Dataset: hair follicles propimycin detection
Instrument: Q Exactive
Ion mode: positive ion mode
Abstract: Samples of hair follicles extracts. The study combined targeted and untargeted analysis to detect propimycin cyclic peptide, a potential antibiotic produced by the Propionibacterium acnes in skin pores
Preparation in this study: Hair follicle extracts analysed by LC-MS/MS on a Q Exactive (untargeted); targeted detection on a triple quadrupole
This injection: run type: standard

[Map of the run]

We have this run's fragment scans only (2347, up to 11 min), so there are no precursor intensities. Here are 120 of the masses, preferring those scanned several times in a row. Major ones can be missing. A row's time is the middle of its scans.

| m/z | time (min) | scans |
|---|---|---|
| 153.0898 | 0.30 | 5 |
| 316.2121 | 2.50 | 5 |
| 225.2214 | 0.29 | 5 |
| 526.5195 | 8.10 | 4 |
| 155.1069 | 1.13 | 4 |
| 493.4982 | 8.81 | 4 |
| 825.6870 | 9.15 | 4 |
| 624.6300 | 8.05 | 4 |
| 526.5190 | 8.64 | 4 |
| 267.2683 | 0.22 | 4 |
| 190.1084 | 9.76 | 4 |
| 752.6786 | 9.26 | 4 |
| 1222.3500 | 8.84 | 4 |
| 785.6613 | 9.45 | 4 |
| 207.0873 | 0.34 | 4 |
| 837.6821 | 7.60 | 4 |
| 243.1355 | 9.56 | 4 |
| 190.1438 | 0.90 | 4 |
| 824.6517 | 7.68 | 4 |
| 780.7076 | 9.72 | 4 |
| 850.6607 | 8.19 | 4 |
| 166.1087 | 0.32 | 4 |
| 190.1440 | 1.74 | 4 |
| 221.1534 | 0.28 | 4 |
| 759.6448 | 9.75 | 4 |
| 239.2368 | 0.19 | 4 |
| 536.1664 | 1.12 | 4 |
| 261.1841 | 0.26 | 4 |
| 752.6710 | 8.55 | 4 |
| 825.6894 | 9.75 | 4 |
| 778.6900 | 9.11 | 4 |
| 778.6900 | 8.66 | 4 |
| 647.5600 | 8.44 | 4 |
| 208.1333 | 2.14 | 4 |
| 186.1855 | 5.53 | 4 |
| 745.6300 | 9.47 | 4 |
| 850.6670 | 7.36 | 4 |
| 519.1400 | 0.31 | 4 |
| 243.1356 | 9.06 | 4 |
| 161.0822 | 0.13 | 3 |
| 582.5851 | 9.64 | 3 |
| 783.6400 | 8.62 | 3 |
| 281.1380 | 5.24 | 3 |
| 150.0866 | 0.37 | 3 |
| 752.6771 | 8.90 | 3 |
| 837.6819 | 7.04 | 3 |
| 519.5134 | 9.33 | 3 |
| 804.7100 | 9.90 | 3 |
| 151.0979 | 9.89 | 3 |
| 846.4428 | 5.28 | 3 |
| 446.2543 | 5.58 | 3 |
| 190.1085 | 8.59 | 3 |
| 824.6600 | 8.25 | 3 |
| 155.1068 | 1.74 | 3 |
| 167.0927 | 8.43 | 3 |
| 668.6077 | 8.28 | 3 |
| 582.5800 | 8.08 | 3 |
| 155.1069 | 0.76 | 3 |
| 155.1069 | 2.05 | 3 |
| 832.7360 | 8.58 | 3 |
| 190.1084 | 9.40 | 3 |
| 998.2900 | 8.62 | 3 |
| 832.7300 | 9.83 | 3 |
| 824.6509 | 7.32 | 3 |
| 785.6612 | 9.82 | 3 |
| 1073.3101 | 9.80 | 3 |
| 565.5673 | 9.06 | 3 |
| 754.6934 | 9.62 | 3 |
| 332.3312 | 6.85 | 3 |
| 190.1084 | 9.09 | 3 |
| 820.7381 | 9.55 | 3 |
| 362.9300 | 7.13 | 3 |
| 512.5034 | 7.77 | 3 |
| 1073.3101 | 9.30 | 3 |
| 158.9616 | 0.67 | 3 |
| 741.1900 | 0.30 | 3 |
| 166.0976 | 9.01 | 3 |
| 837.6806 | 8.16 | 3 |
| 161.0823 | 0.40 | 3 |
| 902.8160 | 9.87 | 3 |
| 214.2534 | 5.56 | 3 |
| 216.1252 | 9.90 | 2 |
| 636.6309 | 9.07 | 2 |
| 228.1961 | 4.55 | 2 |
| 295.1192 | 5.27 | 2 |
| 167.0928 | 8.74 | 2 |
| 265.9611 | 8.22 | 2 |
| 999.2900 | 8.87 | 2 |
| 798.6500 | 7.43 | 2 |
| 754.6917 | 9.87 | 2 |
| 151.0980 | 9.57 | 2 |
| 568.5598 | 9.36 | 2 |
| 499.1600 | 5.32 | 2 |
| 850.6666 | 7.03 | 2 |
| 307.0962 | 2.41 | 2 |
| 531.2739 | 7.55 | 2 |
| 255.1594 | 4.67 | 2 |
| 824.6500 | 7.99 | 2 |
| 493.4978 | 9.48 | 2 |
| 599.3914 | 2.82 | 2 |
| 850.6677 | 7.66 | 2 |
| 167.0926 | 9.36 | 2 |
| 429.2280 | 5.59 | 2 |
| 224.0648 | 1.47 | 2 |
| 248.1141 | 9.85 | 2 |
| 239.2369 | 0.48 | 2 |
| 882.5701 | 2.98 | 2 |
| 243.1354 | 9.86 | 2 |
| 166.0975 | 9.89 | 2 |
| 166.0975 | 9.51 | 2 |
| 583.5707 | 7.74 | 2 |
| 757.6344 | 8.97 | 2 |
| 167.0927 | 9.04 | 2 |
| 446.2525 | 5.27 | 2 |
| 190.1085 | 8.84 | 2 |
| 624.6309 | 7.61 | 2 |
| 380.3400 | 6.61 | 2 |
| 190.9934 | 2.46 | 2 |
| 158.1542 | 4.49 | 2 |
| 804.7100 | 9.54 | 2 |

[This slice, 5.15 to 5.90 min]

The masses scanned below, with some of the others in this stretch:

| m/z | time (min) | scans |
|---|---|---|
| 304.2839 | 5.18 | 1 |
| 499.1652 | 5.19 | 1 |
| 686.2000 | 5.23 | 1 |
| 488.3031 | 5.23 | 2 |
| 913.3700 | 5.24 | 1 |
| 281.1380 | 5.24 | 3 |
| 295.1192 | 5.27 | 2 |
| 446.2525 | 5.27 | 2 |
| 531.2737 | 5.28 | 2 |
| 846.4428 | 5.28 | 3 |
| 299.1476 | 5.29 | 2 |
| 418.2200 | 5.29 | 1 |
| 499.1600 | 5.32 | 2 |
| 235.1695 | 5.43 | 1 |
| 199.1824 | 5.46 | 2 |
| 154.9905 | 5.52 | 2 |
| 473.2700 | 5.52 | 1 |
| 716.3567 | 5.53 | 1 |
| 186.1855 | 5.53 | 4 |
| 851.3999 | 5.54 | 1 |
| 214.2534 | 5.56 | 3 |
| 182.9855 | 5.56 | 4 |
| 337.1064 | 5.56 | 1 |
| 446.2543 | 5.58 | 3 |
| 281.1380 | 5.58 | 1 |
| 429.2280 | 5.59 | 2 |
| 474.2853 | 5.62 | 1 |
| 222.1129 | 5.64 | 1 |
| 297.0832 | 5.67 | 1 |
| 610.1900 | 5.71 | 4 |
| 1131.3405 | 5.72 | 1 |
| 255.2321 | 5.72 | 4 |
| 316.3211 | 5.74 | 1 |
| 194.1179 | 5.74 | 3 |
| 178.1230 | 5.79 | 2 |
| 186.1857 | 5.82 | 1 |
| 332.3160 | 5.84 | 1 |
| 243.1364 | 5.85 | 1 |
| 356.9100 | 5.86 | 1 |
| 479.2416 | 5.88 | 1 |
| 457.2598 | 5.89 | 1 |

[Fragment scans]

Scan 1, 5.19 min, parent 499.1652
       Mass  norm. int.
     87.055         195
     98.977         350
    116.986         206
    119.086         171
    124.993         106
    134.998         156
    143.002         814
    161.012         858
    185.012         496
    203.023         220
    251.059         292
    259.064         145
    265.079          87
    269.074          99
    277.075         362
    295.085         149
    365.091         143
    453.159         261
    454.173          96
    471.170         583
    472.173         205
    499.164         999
Mass differences fit CO to 471.170, CH2O2 to 453.159. Small ions: 119.086 C9H11+, 87.055 C3H7N2O+. Candidate ion formulas, none certain: C23H33O8P2+, score 0.18. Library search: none.

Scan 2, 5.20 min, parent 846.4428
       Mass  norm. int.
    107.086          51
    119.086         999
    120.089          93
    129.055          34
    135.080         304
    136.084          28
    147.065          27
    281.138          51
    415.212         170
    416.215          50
Small ions: 119.086 C9H11+, 107.086 C8H11+. No formula scored well. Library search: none.

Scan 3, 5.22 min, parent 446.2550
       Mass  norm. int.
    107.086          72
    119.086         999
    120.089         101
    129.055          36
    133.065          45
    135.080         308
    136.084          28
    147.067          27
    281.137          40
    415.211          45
C25H36NO6+; most likely C25H32O6 as [M+NH4]+. No structure assigned. Estimated probability 0.90.
Ranked candidates for C25H32O6 [M+NH4]+: Cc1ccc(C2OC(C(O)CO)C3OC(c4ccc(C)c(C)c4)OC(C)C3O2)cc1C 13%; Cc1ccc(C2OC3COC(c4ccc(C(C)C)cc4)OC3C(C(O)CO)O2)cc1C 9%; Cc1ccc(C2OCC3OC(c4ccc(C(C)C)cc4)OC(C(O)CO)C3O2)cc1C 5%; other 73%
Assigned peaks: m/z 415.211 C24H31O6+ loss of CH5N; m/z 135.080 C9H11O+; m/z 133.065 C9H9O+; m/z 119.086 C9H11+; m/z 107.086 C8H11+

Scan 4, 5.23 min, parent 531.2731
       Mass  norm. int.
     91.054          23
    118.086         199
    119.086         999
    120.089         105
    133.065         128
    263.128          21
Small ions: 119.086 C9H11+, 118.086 C5H12NO2+. No formula scored well. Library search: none.

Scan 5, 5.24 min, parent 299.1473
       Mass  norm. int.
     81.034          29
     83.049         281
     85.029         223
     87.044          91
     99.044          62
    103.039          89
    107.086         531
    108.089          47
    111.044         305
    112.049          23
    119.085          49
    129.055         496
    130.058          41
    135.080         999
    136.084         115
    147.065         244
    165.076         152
C15H23O6+; most likely C15H22O6 as [M+H]+. No structure assigned. Estimated probability 0.98.
Ranked candidates for C15H22O6 [M+H]+: Cc1ccc(C2OCC(O)C(C(O)C(O)CO)O2)cc1C 9%; Cc1ccc(C2OC(CO)C(O)C(C(O)CO)O2)cc1C 8%; Cc1ccc(C2OCC(O)C(C(O)C(O)CO)O2)c(C)c1 6%; other 77%
Assigned peaks: m/z 165.076 C6H13O5+; m/z 147.065 C6H11O4+; m/z 135.080 C9H11O+; m/z 129.055 C6H9O3+; m/z 119.085 C9H11+; m/z 111.044 C6H7O2+; m/z 107.086 C8H11+; m/z 103.039 C4H7O3+; m/z 99.044 C5H7O2+; m/z 87.044 C4H7O2+; m/z 85.029 C4H5O2+; m/z 83.049 C5H7O+

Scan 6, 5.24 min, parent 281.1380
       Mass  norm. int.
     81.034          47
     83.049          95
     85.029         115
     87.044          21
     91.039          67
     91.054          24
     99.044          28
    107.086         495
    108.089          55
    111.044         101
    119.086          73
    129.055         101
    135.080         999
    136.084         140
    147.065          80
Composition C15H21O5+; not identified further. Estimated probability 0.99.
Ranked candidates for C15H22O6 [M+H-H2O]+: Cc1ccc(C2OC(CO)C(O)C(C(O)CO)O2)cc1C 9%; Cc1ccc(C2OCC(O)C(C(O)C(O)CO)O2)c(C)c1 5%; other 86%
Assigned peaks: m/z 147.065 C6H11O4+; m/z 135.080 C9H11O+; m/z 129.055 C6H9O3+; m/z 119.086 C9H11+; m/z 111.044 C6H7O2+; m/z 107.086 C8H11+; m/z 91.039 C3H7O3+; m/z 85.029 C4H5O2+; m/z 83.049 C5H7O+; m/z 81.034 C5H5O+

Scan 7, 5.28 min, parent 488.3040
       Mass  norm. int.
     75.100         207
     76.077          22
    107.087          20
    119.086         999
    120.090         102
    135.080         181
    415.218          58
Composition C28H42NO6+; not identified further. Estimated probability 0.96.
Assigned peaks: m/z 135.080 C9H11O+; m/z 119.086 C9H11+

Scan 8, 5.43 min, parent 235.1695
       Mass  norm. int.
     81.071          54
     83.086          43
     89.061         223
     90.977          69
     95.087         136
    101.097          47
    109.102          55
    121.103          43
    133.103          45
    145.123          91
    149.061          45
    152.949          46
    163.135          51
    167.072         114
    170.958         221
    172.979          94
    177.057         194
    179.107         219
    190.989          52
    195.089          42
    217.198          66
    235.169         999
Composition C15H23O2+; not identified further.

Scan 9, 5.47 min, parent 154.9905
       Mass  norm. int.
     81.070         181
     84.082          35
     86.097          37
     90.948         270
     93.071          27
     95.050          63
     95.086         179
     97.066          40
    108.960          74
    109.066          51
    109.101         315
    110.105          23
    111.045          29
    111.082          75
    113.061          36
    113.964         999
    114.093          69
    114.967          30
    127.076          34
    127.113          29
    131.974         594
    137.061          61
Reads as iron adduct ion (FeC4H7N2O+). Estimated probability 0.92.

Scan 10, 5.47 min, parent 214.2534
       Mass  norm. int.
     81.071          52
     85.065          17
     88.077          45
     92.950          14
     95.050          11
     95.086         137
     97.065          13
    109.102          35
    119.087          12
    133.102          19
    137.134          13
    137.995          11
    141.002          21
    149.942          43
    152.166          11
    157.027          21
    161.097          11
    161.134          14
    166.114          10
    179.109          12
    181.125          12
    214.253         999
Composition C14H32N+; not identified further.

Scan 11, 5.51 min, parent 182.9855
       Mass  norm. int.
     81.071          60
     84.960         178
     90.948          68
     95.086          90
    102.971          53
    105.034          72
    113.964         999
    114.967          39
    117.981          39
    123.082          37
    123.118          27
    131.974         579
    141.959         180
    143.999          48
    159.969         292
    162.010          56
Reads as inorganic or metal-containing ion. Estimated probability 0.80.

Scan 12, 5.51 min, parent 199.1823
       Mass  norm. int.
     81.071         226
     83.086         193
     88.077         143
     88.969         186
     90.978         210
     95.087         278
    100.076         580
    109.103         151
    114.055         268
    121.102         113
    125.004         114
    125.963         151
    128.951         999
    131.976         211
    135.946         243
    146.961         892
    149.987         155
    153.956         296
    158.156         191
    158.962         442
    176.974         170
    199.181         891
Ion formula probably C11H23N2O+. This spectrum alone may not be enough to confirm it. Some main peaks are unassigned, so the spectrum may be mixed.

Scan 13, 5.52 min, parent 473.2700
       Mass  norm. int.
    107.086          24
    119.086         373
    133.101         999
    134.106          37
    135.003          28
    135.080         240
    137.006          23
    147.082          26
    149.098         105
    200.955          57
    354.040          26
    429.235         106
Small ions: 133.101 C10H13+, 119.086 C9H11+. No formula scored well. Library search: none.

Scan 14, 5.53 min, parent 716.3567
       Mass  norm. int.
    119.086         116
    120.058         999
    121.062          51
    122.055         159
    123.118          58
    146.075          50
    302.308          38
Small ions: 123.118 C9H15+, 119.086 C9H11+. No formula scored well. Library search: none.

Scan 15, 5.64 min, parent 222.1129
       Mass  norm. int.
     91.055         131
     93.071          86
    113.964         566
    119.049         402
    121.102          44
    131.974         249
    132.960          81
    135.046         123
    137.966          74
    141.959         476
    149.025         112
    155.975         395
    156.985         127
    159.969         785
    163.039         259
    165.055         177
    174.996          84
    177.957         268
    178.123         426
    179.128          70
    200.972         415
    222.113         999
Mass differences fit CO2 to 178.123, C3H9N to 163.039, C5H7NO3 to 93.071. Small ions: 121.102 C9H13+, 93.071 C7H9+, 91.055 C7H7+. Commonly read as 91.055 (benzyl or tropylium), though other structures fit. No formula scored well. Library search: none.

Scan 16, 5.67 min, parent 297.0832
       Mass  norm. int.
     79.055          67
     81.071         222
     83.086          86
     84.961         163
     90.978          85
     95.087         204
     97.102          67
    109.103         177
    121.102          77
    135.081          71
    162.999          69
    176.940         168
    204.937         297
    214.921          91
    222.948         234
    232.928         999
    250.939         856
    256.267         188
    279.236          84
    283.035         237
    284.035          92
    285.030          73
Small ions: 135.081 C9H11O+, 109.103 C8H13+, 95.087 C7H11+, 83.086 C6H11+, 81.071 C6H9+, 79.055 C6H7+. No formula scored well. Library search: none.

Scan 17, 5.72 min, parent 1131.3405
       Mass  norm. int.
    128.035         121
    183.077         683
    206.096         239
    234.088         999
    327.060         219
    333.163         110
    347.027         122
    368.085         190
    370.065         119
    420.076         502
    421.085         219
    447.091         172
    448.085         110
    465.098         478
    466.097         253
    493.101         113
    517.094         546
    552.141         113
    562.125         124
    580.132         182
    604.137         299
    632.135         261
Ion formula probably C51H51N14O15S+. Another ion of the same compound would help confirm this. Estimated probability 0.66.
Assigned peaks: m/z 128.035 C5H6NO3+

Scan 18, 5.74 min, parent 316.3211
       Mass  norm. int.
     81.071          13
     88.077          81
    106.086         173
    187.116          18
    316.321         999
Composition C19H42NO2+; not identified further. Estimated probability 0.92.
Assigned peaks: m/z 316.321 C19H42NO2+ (precursor); m/z 106.086 C4H12NO2+; m/z 88.077 C4H10NO+; m/z 81.071 C6H9+

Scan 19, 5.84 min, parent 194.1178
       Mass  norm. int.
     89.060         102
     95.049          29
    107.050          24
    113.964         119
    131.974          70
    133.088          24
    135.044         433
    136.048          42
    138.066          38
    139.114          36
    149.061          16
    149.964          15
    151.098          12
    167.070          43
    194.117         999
Composition C11H16NO2+; not identified further. Estimated probability 0.99.
Assigned peaks: m/z 194.117 C11H16NO2+ (precursor); m/z 135.044 C8H7O2+ loss of C3H9N; m/z 107.050 C7H7O+ loss of C4H9NO; m/z 95.049 C6H7O+ loss of C5H9NO

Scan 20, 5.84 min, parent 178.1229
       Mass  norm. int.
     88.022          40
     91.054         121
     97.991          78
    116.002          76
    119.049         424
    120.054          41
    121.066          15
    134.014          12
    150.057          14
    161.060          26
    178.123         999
Composition C11H16NO+; not identified further. Estimated probability 1.00.
Assigned peaks: m/z 178.123 C11H16NO+ (precursor); m/z 119.049 C8H7O+ loss of C3H9N; m/z 91.054 C7H7+ loss of C4H9NO

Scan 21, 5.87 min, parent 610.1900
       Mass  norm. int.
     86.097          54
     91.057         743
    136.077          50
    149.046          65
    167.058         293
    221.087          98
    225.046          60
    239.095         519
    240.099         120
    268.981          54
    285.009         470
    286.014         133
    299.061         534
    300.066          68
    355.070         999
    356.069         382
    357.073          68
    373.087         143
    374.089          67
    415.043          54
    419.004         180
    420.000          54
Reads as siloxane background ion. Estimated probability 0.95.

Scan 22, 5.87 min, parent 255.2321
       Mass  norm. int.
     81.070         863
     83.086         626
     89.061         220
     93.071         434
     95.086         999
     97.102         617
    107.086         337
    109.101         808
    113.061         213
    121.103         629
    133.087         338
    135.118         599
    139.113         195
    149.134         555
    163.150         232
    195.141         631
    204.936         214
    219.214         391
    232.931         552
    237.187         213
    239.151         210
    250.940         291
Composition C16H31O2+; not identified further. Estimated probability 1.00.
Assigned peaks: m/z 121.103 C9H13+; m/z 113.061 C6H9O2+; m/z 109.101 C8H13+; m/z 107.086 C8H11+; m/z 97.102 C7H13+; m/z 95.086 C7H11+; m/z 93.071 C7H9+; m/z 83.086 C6H11+; m/z 81.070 C6H9+

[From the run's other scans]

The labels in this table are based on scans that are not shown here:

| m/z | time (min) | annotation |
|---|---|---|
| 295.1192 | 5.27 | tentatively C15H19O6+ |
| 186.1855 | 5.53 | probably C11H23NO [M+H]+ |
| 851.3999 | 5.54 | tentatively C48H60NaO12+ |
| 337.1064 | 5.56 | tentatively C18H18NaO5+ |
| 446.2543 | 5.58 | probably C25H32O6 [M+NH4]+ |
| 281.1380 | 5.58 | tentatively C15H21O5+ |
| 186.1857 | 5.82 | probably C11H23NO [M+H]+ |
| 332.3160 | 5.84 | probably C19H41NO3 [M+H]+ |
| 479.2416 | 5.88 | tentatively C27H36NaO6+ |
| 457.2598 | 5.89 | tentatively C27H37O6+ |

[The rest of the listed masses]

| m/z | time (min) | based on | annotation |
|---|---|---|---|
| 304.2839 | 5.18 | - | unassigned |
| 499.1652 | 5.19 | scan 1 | unassigned |
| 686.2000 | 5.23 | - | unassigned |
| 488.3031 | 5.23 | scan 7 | C28H42NO6+ |
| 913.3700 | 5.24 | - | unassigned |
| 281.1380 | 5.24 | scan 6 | C15H21O5+ |
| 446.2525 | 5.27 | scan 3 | probably C25H32O6 [M+NH4]+ |
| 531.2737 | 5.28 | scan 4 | unassigned |
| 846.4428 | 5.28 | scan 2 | unassigned |
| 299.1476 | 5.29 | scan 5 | probably C15H22O6 [M+H]+ |
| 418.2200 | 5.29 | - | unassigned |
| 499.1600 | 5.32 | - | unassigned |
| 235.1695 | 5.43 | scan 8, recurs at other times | probably C15H23O2+ (perhaps background, or a peak's tail) |
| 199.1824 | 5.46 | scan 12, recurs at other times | tentatively C11H23N2O+ (the spectrum may be mixed) (perhaps background, or a peak's tail) |
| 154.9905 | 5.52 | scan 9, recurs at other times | probably an iron adduct ion (perhaps background, or a peak's tail) |
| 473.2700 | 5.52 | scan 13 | unassigned |
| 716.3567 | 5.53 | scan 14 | unassigned |
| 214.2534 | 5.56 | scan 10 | probably C14H32N+ |
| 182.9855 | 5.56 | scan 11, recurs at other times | probably an inorganic or metal-containing ion (perhaps background, or a peak's tail) |
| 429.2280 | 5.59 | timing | probably [M+H]+ of the molecule that gives 446.2543 (C25H32O6) |
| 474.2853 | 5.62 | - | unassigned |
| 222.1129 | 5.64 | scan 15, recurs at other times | unassigned (perhaps background, or a peak's tail) |
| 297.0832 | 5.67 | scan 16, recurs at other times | unassigned (perhaps background, or a peak's tail) |
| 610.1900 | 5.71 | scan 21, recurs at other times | probably a siloxane background ion (perhaps background, or a peak's tail) |
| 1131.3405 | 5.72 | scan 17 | tentatively C51H51N14O15S+ |
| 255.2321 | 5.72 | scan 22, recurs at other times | C16H31O2+ (perhaps background, or a peak's tail) |
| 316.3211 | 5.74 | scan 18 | C19H42NO2+ |
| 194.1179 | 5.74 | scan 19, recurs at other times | C11H16NO2+ (perhaps background, or a peak's tail) |
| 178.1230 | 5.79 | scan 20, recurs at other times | C11H16NO+ (perhaps background, or a peak's tail) |
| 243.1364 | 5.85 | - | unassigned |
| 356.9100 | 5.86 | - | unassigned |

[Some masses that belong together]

- At 5.58 min, 2 masses probably come from one molecule, C25H32O6: 446.2543 [M+NH4]+ and 429.2280 [M+H]+.